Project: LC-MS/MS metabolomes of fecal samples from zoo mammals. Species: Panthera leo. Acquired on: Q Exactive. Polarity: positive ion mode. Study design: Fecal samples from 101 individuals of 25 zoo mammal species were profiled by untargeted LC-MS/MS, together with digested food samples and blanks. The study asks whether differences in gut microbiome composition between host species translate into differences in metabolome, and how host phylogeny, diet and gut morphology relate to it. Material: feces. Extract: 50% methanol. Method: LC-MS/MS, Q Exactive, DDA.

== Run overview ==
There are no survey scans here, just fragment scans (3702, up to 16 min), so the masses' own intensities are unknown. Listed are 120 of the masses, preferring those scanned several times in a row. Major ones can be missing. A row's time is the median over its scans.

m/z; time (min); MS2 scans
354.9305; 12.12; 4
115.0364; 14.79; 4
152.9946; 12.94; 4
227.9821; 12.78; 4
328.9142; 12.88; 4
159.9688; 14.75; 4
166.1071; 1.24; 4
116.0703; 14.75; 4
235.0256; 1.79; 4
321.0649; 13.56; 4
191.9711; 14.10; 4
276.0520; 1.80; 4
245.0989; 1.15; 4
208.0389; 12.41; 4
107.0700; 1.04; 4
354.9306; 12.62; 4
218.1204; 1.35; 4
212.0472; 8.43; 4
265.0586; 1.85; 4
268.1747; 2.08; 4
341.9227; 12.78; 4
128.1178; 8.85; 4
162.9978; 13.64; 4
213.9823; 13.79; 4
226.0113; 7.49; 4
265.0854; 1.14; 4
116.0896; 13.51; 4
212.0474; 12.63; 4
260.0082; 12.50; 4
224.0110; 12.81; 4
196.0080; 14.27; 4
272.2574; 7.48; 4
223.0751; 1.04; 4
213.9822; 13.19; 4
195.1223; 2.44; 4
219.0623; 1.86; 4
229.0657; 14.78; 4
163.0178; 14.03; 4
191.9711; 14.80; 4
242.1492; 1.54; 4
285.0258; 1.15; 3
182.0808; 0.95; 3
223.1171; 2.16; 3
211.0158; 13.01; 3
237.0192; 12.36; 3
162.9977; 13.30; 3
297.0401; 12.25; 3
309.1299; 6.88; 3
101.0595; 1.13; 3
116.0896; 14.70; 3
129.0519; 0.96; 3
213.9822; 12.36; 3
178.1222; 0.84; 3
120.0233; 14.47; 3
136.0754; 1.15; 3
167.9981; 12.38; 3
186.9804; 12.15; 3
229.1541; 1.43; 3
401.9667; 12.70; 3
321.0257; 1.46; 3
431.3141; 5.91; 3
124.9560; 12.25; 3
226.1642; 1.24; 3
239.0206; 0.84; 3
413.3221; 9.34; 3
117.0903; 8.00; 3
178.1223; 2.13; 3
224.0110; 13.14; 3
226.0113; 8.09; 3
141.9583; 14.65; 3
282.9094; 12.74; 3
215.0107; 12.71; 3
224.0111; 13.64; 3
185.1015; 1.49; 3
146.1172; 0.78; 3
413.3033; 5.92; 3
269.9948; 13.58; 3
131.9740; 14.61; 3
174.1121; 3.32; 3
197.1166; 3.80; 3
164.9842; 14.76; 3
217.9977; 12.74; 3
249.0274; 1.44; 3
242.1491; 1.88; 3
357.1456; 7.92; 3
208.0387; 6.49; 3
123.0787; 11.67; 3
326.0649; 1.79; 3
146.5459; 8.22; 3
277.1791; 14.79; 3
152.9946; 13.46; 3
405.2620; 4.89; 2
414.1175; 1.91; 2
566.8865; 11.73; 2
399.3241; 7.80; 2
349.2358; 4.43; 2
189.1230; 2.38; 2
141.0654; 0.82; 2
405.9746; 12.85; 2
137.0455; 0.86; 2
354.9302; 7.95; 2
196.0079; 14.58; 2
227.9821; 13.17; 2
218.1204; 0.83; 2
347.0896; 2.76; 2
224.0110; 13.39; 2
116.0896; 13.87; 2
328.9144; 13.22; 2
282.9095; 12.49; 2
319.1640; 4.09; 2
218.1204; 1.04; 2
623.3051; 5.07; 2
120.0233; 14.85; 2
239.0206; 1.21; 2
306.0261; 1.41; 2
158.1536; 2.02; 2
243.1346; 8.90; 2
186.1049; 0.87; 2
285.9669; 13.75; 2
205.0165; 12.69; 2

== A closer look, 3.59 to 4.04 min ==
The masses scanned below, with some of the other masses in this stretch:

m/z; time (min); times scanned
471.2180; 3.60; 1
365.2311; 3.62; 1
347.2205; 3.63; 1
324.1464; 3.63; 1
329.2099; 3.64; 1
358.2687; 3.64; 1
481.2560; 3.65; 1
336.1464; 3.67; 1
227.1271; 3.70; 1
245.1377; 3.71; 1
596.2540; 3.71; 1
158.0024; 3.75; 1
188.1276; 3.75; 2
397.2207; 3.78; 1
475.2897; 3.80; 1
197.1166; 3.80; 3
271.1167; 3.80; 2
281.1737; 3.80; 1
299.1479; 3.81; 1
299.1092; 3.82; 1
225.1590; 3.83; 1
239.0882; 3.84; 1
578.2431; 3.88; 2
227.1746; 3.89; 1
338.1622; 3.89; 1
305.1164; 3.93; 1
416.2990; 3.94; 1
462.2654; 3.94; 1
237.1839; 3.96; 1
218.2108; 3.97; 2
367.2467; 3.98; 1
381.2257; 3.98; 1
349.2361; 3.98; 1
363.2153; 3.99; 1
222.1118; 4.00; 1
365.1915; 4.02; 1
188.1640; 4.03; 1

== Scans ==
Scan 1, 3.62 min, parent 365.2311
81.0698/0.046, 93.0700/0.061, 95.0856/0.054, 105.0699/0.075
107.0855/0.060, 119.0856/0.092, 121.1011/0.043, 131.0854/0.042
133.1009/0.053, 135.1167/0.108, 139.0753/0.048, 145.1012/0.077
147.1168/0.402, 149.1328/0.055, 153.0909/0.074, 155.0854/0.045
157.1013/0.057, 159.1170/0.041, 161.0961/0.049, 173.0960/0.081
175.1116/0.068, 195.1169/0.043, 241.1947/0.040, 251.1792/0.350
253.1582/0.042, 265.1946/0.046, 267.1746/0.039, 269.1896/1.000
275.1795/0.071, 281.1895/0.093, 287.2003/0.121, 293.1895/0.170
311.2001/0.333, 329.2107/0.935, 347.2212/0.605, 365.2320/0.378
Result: Composition C21H33O5+; not identified further. (p = 1.00).
Peak assignments:
365.2320 C21H33O5+ (precursor)
347.2212 C21H31O4+
329.2107 C21H29O3+
311.2001 C21H27O2+
293.1895 C21H25O+
287.2003 C19H27O2+
281.1895 C20H25O+
275.1795 C21H23+
269.1896 C19H25O+
265.1946 C20H25+
253.1582 C18H21O+
251.1792 C19H23+
195.1169 C15H15+
175.1116 C12H15O+
173.0960 C12H13O+
161.0961 C11H13O+
159.1170 C12H15+
157.1013 C12H13+
155.0854 C12H11+
153.0909 C9H13O2+
149.1328 C11H17+
147.1168 C11H15+
145.1012 C11H13+
139.0753 C8H11O2+
135.1167 C10H15+
133.1009 C10H13+
131.0854 C10H11+
121.1011 C9H13+
119.0856 C9H11+
107.0855 C8H11+
105.0699 C8H9+
95.0856 C7H11+
93.0700 C7H9+
81.0698 C6H9+

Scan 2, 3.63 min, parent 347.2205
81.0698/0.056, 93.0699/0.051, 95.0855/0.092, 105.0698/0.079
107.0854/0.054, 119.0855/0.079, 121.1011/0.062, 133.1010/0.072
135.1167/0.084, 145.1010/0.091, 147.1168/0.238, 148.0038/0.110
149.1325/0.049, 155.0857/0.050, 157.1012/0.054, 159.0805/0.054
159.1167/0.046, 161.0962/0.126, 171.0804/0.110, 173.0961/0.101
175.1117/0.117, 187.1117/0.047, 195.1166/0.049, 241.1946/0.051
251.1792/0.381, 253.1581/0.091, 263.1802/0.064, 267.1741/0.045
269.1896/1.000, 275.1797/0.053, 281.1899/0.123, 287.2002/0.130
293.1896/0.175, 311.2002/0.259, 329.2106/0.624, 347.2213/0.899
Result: Composition C21H31O4+; not identified further. (p = 1.00). Likely class: Steroids and steroid derivatives.
Peak assignments:
347.2213 C21H31O4+ (precursor)
329.2106 C21H29O3+
311.2002 C21H27O2+
293.1896 C21H25O+
287.2002 C19H27O2+
281.1899 C20H25O+
275.1797 C21H23+
269.1896 C19H25O+
267.1741 C19H23O+
263.1802 C20H23+
253.1581 C18H21O+
251.1792 C19H23+
241.1946 C18H25+
187.1117 C13H15O+
175.1117 C12H15O+
173.0961 C12H13O+
171.0804 C12H11O+
161.0962 C11H13O+
159.1167 C12H15+
159.0805 C11H11O+
157.1012 C12H13+
155.0857 C12H11+
149.1325 C11H17+
147.1168 C11H15+
145.1010 C11H13+
135.1167 C10H15+
133.1010 C10H13+
121.1011 C9H13+
119.0855 C9H11+
107.0854 C8H11+
105.0698 C8H9+
95.0855 C7H11+
93.0699 C7H9+
81.0698 C6H9+

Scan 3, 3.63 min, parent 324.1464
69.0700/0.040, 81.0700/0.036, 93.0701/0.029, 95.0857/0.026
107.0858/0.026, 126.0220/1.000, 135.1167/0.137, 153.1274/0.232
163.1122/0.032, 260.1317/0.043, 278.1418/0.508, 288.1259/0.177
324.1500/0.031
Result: Ion C13H26NO6S+, likely [M+H]+ of C13H25NO6S; structure open. (p = 0.99). Likely class: Fatty Acyls.
Possible structures for C13H25NO6S [M+H]+ (probability):
O=C(O)CCCCCCCCCC(=O)NCCS(=O)(=O)O (in silico) 0.18
other 0.82
Peak assignments:
324.1500 C13H26NO6S+ (precursor)
288.1259 C13H22NO4S+
278.1418 C12H24NO4S+
260.1317 C12H22NO3S+
153.1274 C10H17O+
135.1167 C10H15+
126.0220 C2H8NO3S+

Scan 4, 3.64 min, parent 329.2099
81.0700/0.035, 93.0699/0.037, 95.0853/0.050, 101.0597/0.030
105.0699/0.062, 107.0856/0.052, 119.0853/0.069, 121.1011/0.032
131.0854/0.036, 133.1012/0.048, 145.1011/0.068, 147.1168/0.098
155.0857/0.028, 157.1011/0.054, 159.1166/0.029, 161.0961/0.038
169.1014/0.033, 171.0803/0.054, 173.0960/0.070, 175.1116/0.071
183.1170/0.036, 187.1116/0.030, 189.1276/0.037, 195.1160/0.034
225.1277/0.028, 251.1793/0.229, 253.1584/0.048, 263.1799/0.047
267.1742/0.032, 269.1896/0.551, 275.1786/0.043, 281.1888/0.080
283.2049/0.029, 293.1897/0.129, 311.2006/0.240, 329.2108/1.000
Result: Composition C21H29O3+; not identified further. (p = 1.00).
Peak assignments:
329.2108 C21H29O3+ (precursor)
311.2006 C21H27O2+
293.1897 C21H25O+
283.2049 C20H27O+
275.1786 C21H23+
269.1896 C19H25O+
267.1742 C19H23O+
263.1799 C20H23+
253.1584 C18H21O+
251.1793 C19H23+
225.1277 C16H17O+
195.1160 C15H15+
189.1276 C13H17O+
187.1116 C13H15O+
183.1170 C14H15+
175.1116 C12H15O+
173.0960 C12H13O+
171.0803 C12H11O+
169.1014 C13H13+
161.0961 C11H13O+
159.1166 C12H15+
157.1011 C12H13+
155.0857 C12H11+
147.1168 C11H15+
145.1011 C11H13+
133.1012 C10H13+
131.0854 C10H11+
121.1011 C9H13+
119.0853 C9H11+
107.0856 C8H11+
105.0699 C8H9+
101.0597 C5H9O2+
95.0853 C7H11+
93.0699 C7H9+
81.0700 C6H9+

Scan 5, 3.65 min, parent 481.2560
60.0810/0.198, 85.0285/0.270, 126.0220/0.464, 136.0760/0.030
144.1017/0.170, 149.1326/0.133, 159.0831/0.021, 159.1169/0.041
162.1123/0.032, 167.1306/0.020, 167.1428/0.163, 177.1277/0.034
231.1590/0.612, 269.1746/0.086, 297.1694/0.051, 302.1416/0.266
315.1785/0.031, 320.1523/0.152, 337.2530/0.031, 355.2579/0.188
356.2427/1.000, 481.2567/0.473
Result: Ion C21H41N2O8S+, likely [M+H]+ of C21H40N2O8S; structure open. (p = 0.93). Likely class: Fatty Acyls.
Possible structures for C21H40N2O8S [M+H]+ (probability):
C[N+](C)(C)CC(CC(=O)[O-])OC(=O)CCCCCCCCCCC(=O)NCCS(=O)(=O)O (in silico) 0.22
other 0.78
Peak assignments:
481.2567 C21H41N2O8S+ (precursor)
356.2427 C19H34NO5+
355.2579 C19H35N2O4+
320.1523 C14H26NO5S+
302.1416 C14H24NO4S+
297.1694 C16H25O5+
269.1746 C15H25O4+
231.1590 C12H23O4+
167.1428 C11H19O+
159.1169 C12H15+
149.1326 C11H17+
144.1017 C7H14NO2+
126.0220 C2H8NO3S+
85.0285 C4H5O2+
60.0810 C3H10N+

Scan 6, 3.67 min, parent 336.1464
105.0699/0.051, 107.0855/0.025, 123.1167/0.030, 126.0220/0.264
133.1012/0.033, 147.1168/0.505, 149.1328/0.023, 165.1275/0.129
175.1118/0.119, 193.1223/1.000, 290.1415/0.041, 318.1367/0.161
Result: Best ion formula, uncertain: C14H26NO6S+. (p = 0.84).
Peak assignments:
318.1367 C14H24NO5S+
290.1415 C13H24NO4S+
193.1223 C12H17O2+
175.1118 C12H15O+
165.1275 C11H17O+
147.1168 C11H15+
126.0220 C2H8NO3S+
105.0699 C8H9+

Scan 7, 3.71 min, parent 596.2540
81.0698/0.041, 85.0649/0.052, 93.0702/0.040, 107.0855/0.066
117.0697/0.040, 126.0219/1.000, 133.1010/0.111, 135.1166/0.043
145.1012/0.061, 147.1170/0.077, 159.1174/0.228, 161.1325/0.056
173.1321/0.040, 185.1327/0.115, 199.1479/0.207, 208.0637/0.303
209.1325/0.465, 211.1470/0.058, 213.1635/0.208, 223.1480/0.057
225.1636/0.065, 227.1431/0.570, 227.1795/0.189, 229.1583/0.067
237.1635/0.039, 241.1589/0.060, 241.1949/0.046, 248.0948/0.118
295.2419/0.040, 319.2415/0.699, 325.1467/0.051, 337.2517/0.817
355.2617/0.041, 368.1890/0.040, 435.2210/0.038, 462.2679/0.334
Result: Ion C26H46NO10S2+, likely [M+H]+ of C26H45NO10S2; structure open. (p = 0.95). Likely class: Steroids and steroid derivatives.
Possible structures for C26H45NO10S2 [M+H]+ (probability):
CC(CCC(=O)NCCS(=O)(=O)O)C1CCC2C3C(OS(=O)(=O)O)CC4CC(O)CCC4(C)C3CC(O)C12C 0.10
3-Sulfocholyltaurine, CC(CCC(=O)NCCS(=O)(=O)O)C1CCC2C3C(O)CC4CC(OS(=O)(=O)O)CCC4(C)C3CC(O)C12C 0.07
other 0.83
Peak assignments:
337.2517 C24H33O+
325.1467 C17H25O4S+
319.2415 C24H31+
295.2419 C22H31+
248.0948 C10H18NO4S+
241.1949 C18H25+
241.1589 C17H21O+
229.1583 C16H21O+
227.1795 C17H23+
227.1431 C16H19O+
225.1636 C17H21+
223.1480 C17H19+
213.1635 C16H21+
209.1325 C16H17+
208.0637 C7H14NO4S+
199.1479 C15H19+
185.1327 C14H17+
161.1325 C12H17+
159.1174 C12H15+
147.1170 C11H15+
145.1012 C11H13+
135.1166 C10H15+
133.1010 C10H13+
126.0219 C2H8NO3S+
107.0855 C8H11+
93.0702 C7H9+
85.0649 C5H9O+
81.0698 C6H9+

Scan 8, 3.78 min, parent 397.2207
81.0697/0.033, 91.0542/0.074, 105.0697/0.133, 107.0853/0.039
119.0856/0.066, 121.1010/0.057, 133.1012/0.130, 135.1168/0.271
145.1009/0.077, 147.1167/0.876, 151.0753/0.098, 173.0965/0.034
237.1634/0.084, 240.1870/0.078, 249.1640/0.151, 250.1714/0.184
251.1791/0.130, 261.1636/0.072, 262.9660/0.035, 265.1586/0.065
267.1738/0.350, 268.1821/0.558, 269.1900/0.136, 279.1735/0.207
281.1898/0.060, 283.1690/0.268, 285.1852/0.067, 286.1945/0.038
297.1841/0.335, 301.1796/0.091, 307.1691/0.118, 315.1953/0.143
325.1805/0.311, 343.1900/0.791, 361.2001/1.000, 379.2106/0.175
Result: Ion C21H33O7+, likely [M+H]+ of C21H32O7; structure open. (p = 0.98). Likely class: Steroids and steroid derivatives.
Peak assignments:
379.2106 C21H31O6+
361.2001 C21H29O5+
343.1900 C21H27O4+
325.1805 C21H25O3+
315.1953 C20H27O3+
307.1691 C21H23O2+
301.1796 C19H25O3+
297.1841 C20H25O2+
285.1852 C19H25O2+
283.1690 C19H23O2+
281.1898 C20H25O+
279.1735 C20H23O+
269.1900 C19H25O+
268.1821 C19H24O+•
267.1738 C19H23O+
265.1586 C19H21O+
261.1636 C20H21+
251.1791 C19H23+
250.1714 C19H22+•
249.1640 C19H21+
237.1634 C18H21+
151.0753 C9H11O2+
147.1167 C11H15+
145.1009 C11H13+
135.1168 C10H15+
133.1012 C10H13+
121.1010 C9H13+
119.0856 C9H11+
105.0697 C8H9+
91.0542 C7H7+

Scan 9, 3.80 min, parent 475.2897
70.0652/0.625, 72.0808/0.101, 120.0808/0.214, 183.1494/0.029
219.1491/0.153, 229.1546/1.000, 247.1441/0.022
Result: Composition C25H39N4O5+; not identified further. (p = 1.00). Likely class: Polypeptides.
Peak assignments:
229.1546 C11H21N2O3+
219.1491 C13H19N2O+
120.0808 C8H10N+
72.0808 C4H10N+
70.0652 C4H8N+

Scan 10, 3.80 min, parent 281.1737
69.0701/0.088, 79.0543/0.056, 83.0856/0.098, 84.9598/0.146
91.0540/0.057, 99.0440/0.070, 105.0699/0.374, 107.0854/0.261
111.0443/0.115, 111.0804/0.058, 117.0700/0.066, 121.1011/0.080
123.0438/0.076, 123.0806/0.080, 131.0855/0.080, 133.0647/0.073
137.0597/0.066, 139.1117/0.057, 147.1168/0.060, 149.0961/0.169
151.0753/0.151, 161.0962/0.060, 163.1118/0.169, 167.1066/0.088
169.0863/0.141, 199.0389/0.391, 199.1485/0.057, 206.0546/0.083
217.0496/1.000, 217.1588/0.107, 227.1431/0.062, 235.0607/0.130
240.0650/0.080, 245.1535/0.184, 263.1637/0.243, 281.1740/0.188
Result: Composition C16H25O4+; not identified further. (p = 0.99).
Peak assignments:
281.1740 C16H25O4+ (precursor)
263.1637 C16H23O3+
245.1535 C16H21O2+
227.1431 C16H19O+
217.1588 C15H21O+
199.1485 C15H19+
169.0863 C9H13O3+
167.1066 C10H15O2+
163.1118 C11H15O+
161.0962 C11H13O+
151.0753 C9H11O2+
149.0961 C10H13O+
147.1168 C11H15+
139.1117 C9H15O+
137.0597 C8H9O2+
133.0647 C9H9O+
131.0855 C10H11+
123.0806 C8H11O+
123.0438 C7H7O2+
121.1011 C9H13+
117.0700 C9H9+
111.0804 C7H11O+
111.0443 C6H7O2+
107.0854 C8H11+
105.0699 C8H9+
99.0440 C5H7O2+
91.0540 C7H7+
83.0856 C6H11+
79.0543 C6H7+
69.0701 C5H9+

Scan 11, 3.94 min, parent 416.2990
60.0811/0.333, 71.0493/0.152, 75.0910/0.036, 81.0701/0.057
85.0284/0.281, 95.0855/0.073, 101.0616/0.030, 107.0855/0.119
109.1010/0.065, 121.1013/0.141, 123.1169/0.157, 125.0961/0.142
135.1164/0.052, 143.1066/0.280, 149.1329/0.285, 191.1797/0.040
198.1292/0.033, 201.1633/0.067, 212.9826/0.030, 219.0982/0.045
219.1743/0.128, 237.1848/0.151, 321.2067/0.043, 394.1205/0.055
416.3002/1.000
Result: acylcarnitine; CAR 15:1;O2; C22H41NO6; [M+H]+.
Peak assignments:
416.3002 C22H42NO6+ (precursor)
321.2067 C19H29O4+
237.1848 C15H25O2+
219.1743 C15H23O+
201.1633 C15H21+
191.1797 C14H23+
149.1329 C11H17+
143.1066 C8H15O2+
135.1164 C10H15+
125.0961 C8H13O+
123.1169 C9H15+
121.1013 C9H13+
109.1010 C8H13+
107.0855 C8H11+
95.0855 C7H11+
85.0284 C4H5O2+
81.0701 C6H9+
71.0493 C4H7O+
60.0811 C3H10N+

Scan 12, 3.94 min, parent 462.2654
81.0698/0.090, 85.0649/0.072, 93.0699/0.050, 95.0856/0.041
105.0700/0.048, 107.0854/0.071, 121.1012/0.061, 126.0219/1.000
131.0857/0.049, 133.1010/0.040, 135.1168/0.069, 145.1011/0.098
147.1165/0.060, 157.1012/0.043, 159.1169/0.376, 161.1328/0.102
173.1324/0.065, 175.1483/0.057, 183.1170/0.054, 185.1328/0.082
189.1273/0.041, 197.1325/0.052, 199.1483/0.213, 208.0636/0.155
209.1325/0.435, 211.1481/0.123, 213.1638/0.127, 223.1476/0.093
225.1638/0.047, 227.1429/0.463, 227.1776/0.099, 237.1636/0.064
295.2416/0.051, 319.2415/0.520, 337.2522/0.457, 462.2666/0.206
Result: Level 3: related to the [M+H-2H2O]+ ion of taurohyocholic acid, CC(CCC(=O)NCCS(=O)(=O)O)C1CCC2C3C(O)C(O)C4CC(O)CCC4(C)C3CCC12C, with -H2O (-18.0106 Da). Ion formula C26H40NO4S+. Treat the relationship as a lead only.
Peak assignments:
462.2666 C26H40NO4S+ (precursor)
337.2522 C24H33O+
319.2415 C24H31+
227.1429 C16H19O+
223.1476 C17H19+
213.1638 C16H21+
209.1325 C16H17+
208.0636 C7H14NO4S+
199.1483 C15H19+
189.1273 C13H17O+
185.1328 C14H17+
175.1483 C13H19+
173.1324 C13H17+
161.1328 C12H17+
159.1169 C12H15+
157.1012 C12H13+
147.1165 C11H15+
145.1011 C11H13+
135.1168 C10H15+
133.1010 C10H13+
126.0219 C2H8NO3S+
121.1012 C9H13+
107.0854 C8H11+
105.0700 C8H9+
95.0856 C7H11+
93.0699 C7H9+
85.0649 C5H9O+
81.0698 C6H9+

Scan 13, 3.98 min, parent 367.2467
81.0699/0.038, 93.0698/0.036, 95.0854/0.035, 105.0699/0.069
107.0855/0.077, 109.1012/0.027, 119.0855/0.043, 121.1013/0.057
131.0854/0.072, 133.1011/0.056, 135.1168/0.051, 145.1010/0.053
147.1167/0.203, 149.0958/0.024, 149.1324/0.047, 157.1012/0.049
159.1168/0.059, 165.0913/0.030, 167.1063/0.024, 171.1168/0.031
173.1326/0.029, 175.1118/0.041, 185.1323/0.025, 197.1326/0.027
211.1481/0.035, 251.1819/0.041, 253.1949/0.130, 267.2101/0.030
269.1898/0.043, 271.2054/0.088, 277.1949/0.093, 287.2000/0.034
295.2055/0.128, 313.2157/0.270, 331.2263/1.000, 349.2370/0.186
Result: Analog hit: aphidicolin | CC1(CO)C(O)CCC2(C)C1CCC1CC3CC12CCC3(O)CO | [M+H-H2O]+ | delta +46.0055 | +CH2O2. That gives C21H35O5+. The formula is firmer than the structure.
Peak assignments:
349.2370 C21H33O4+
331.2263 C21H31O3+
313.2157 C21H29O2+
267.2101 C20H27+
197.1326 C15H17+
185.1323 C14H17+
175.1118 C12H15O+
173.1326 C13H17+
171.1168 C13H15+
167.1063 C10H15O2+
165.0913 C10H13O2+
159.1168 C12H15+
157.1012 C12H13+
149.1324 C11H17+
147.1167 C11H15+
145.1010 C11H13+
135.1168 C10H15+
133.1011 C10H13+
131.0854 C10H11+
121.1013 C9H13+
119.0855 C9H11+
109.1012 C8H13+
107.0855 C8H11+
105.0699 C8H9+
95.0854 C7H11+
93.0698 C7H9+
81.0699 C6H9+

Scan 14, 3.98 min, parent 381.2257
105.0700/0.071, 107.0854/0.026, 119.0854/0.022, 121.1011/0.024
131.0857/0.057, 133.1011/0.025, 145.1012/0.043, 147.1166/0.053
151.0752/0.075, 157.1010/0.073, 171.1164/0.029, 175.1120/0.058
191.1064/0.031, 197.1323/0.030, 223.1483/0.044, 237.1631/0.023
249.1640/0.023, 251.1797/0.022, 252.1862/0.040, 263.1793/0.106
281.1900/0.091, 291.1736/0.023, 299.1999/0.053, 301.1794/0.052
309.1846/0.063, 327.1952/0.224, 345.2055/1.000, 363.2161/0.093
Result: Best ion formula, uncertain: C21H33O6+. (p = 0.78). Likely class: Steroids and steroid derivatives.
Peak assignments:
363.2161 C21H31O5+
345.2055 C21H29O4+
327.1952 C21H27O3+
309.1846 C21H25O2+
301.1794 C19H25O3+
299.1999 C20H27O2+
281.1900 C20H25O+
263.1793 C20H23+
175.1120 C12H15O+
157.1010 C12H13+
151.0752 C9H11O2+
147.1166 C11H15+
145.1012 C11H13+
131.0857 C10H11+
105.0700 C8H9+

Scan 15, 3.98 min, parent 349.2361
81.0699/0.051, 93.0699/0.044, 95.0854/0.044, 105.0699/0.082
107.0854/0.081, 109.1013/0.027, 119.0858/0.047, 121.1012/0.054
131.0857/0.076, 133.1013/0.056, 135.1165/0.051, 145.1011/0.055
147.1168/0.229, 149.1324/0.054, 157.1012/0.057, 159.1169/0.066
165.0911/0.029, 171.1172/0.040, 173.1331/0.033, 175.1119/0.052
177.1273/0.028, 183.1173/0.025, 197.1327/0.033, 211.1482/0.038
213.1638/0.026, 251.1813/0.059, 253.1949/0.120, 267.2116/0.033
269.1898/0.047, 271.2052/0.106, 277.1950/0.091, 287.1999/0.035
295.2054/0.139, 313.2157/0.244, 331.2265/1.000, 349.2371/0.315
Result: Composition C21H33O4+; not identified further. (p = 1.00).
Peak assignments:
349.2371 C21H33O4+ (precursor)
331.2265 C21H31O3+
313.2157 C21H29O2+
295.2054 C21H27O+
277.1950 C21H25+
271.2052 C19H27O+
269.1898 C19H25O+
253.1949 C19H25+
175.1119 C12H15O+
159.1169 C12H15+
157.1012 C12H13+
149.1324 C11H17+
147.1168 C11H15+
145.1011 C11H13+
135.1165 C10H15+
133.1013 C10H13+
131.0857 C10H11+
121.1012 C9H13+
119.0858 C9H11+
107.0854 C8H11+
105.0699 C8H9+
95.0854 C7H11+
93.0699 C7H9+
81.0699 C6H9+

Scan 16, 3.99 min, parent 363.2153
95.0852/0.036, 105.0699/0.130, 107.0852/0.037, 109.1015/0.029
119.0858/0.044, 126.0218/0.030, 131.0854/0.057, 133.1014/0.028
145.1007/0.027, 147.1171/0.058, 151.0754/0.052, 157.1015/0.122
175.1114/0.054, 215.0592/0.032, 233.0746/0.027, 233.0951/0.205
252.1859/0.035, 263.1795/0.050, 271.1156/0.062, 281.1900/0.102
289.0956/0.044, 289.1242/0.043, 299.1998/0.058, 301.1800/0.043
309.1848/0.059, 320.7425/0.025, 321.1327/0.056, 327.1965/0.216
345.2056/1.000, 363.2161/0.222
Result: Ion C21H31O5+, likely [M+H]+ of C21H30O5; structure open. (p = 0.82).
Possible structures (probability):
17,21-dihydroxy-5beta-pregnane-3,11,20-trione, CC12CCC(=O)CC1CCC1C2C(=O)CC2(C)C1CCC2(O)C(=O)CO as [M+H]+ 0.07
CC12CC(O)C(O)CC1CCC1C2C2CC3(C(O)O2)C(C(=O)CO)CCC13 as [M+H-H2O]+ 0.04
Poststerone, CC(=O)C1CCC2(O)C3=CC(=O)C4CC(O)C(O)CC4(C)C3CCC12C as [M+H]+ 0.04
5beta-Dihydroaldosterone, CC12CCC(=O)CC1CCC1C2C(O)CC2(C=O)C(C(=O)CO)CCC12 as [M+H]+ 0.03
other 0.82
Peak assignments:
363.2161 C21H31O5+ (precursor)
345.2056 C21H29O4+
327.1965 C21H27O3+
309.1848 C21H25O2+
301.1800 C19H25O3+
299.1998 C20H27O2+
281.1900 C20H25O+
263.1795 C20H23+
175.1114 C12H15O+
157.1015 C12H13+
151.0754 C9H11O2+
147.1171 C11H15+
131.0854 C10H11+
119.0858 C9H11+
105.0699 C8H9+

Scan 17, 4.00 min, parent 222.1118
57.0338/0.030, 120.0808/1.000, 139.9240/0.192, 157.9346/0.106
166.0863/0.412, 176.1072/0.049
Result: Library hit: CCC(=O)NC(Cc1ccccc1)C(=O)O; C12H15NO3; [M+H]+.
Peak assignments:
176.1072 C11H14NO+
166.0863 C9H12NO2+ (*NC(Cc1ccccc1)C(=O)O)
120.0808 C8H10N+ phenylalanine immonium
57.0338 C3H5O+

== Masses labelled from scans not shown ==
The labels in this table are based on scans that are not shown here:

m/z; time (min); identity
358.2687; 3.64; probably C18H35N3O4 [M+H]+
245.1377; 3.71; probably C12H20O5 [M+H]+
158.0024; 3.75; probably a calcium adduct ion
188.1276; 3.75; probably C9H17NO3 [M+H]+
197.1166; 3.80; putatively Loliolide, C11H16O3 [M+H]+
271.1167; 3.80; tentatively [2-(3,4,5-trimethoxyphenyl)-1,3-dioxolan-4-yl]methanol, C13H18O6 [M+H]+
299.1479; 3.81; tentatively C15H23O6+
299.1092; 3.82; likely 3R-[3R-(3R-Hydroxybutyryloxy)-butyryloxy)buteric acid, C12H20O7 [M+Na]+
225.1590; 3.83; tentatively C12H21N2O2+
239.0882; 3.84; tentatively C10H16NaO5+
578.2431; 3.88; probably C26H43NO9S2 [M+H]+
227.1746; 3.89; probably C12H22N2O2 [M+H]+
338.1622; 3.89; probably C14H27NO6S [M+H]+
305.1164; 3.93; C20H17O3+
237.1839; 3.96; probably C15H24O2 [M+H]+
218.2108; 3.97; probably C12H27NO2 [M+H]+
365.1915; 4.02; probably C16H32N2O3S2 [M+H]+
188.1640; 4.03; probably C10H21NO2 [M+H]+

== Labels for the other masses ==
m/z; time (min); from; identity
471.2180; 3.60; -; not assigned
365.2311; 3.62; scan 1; C21H33O5+
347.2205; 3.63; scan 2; C21H31O4+
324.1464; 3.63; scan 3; probably C13H25NO6S [M+H]+
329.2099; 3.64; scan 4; C21H29O3+
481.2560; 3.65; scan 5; probably C21H40N2O8S [M+H]+
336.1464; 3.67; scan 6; tentatively C14H26NO6S+
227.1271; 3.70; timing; probably [M+H-H2O]+ of the molecule that gives 245.1377 (C12H20O5)
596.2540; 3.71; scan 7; probably C26H45NO10S2 [M+H]+
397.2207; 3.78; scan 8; probably C21H32O7 [M+H]+
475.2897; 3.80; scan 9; C25H39N4O5+
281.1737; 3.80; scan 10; C16H25O4+
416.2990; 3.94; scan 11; CAR 15:1;O2, C22H41NO6 [M+H]+
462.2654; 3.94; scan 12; C26H40NO4S+
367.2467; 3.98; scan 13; C21H35O5+
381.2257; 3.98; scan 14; tentatively C21H33O6+
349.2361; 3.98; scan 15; C21H33O4+
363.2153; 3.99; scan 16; probably C21H30O5 [M+H]+
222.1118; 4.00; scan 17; putatively CCC(=O)NC(Cc1ccccc1)C(=O)O, C12H15NO3 [M+H]+

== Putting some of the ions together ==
- At 3.71 min, 2 masses probably come from one molecule, C12H20O5: 245.1377 [M+H]+ and 227.1271 [M+H-H2O]+.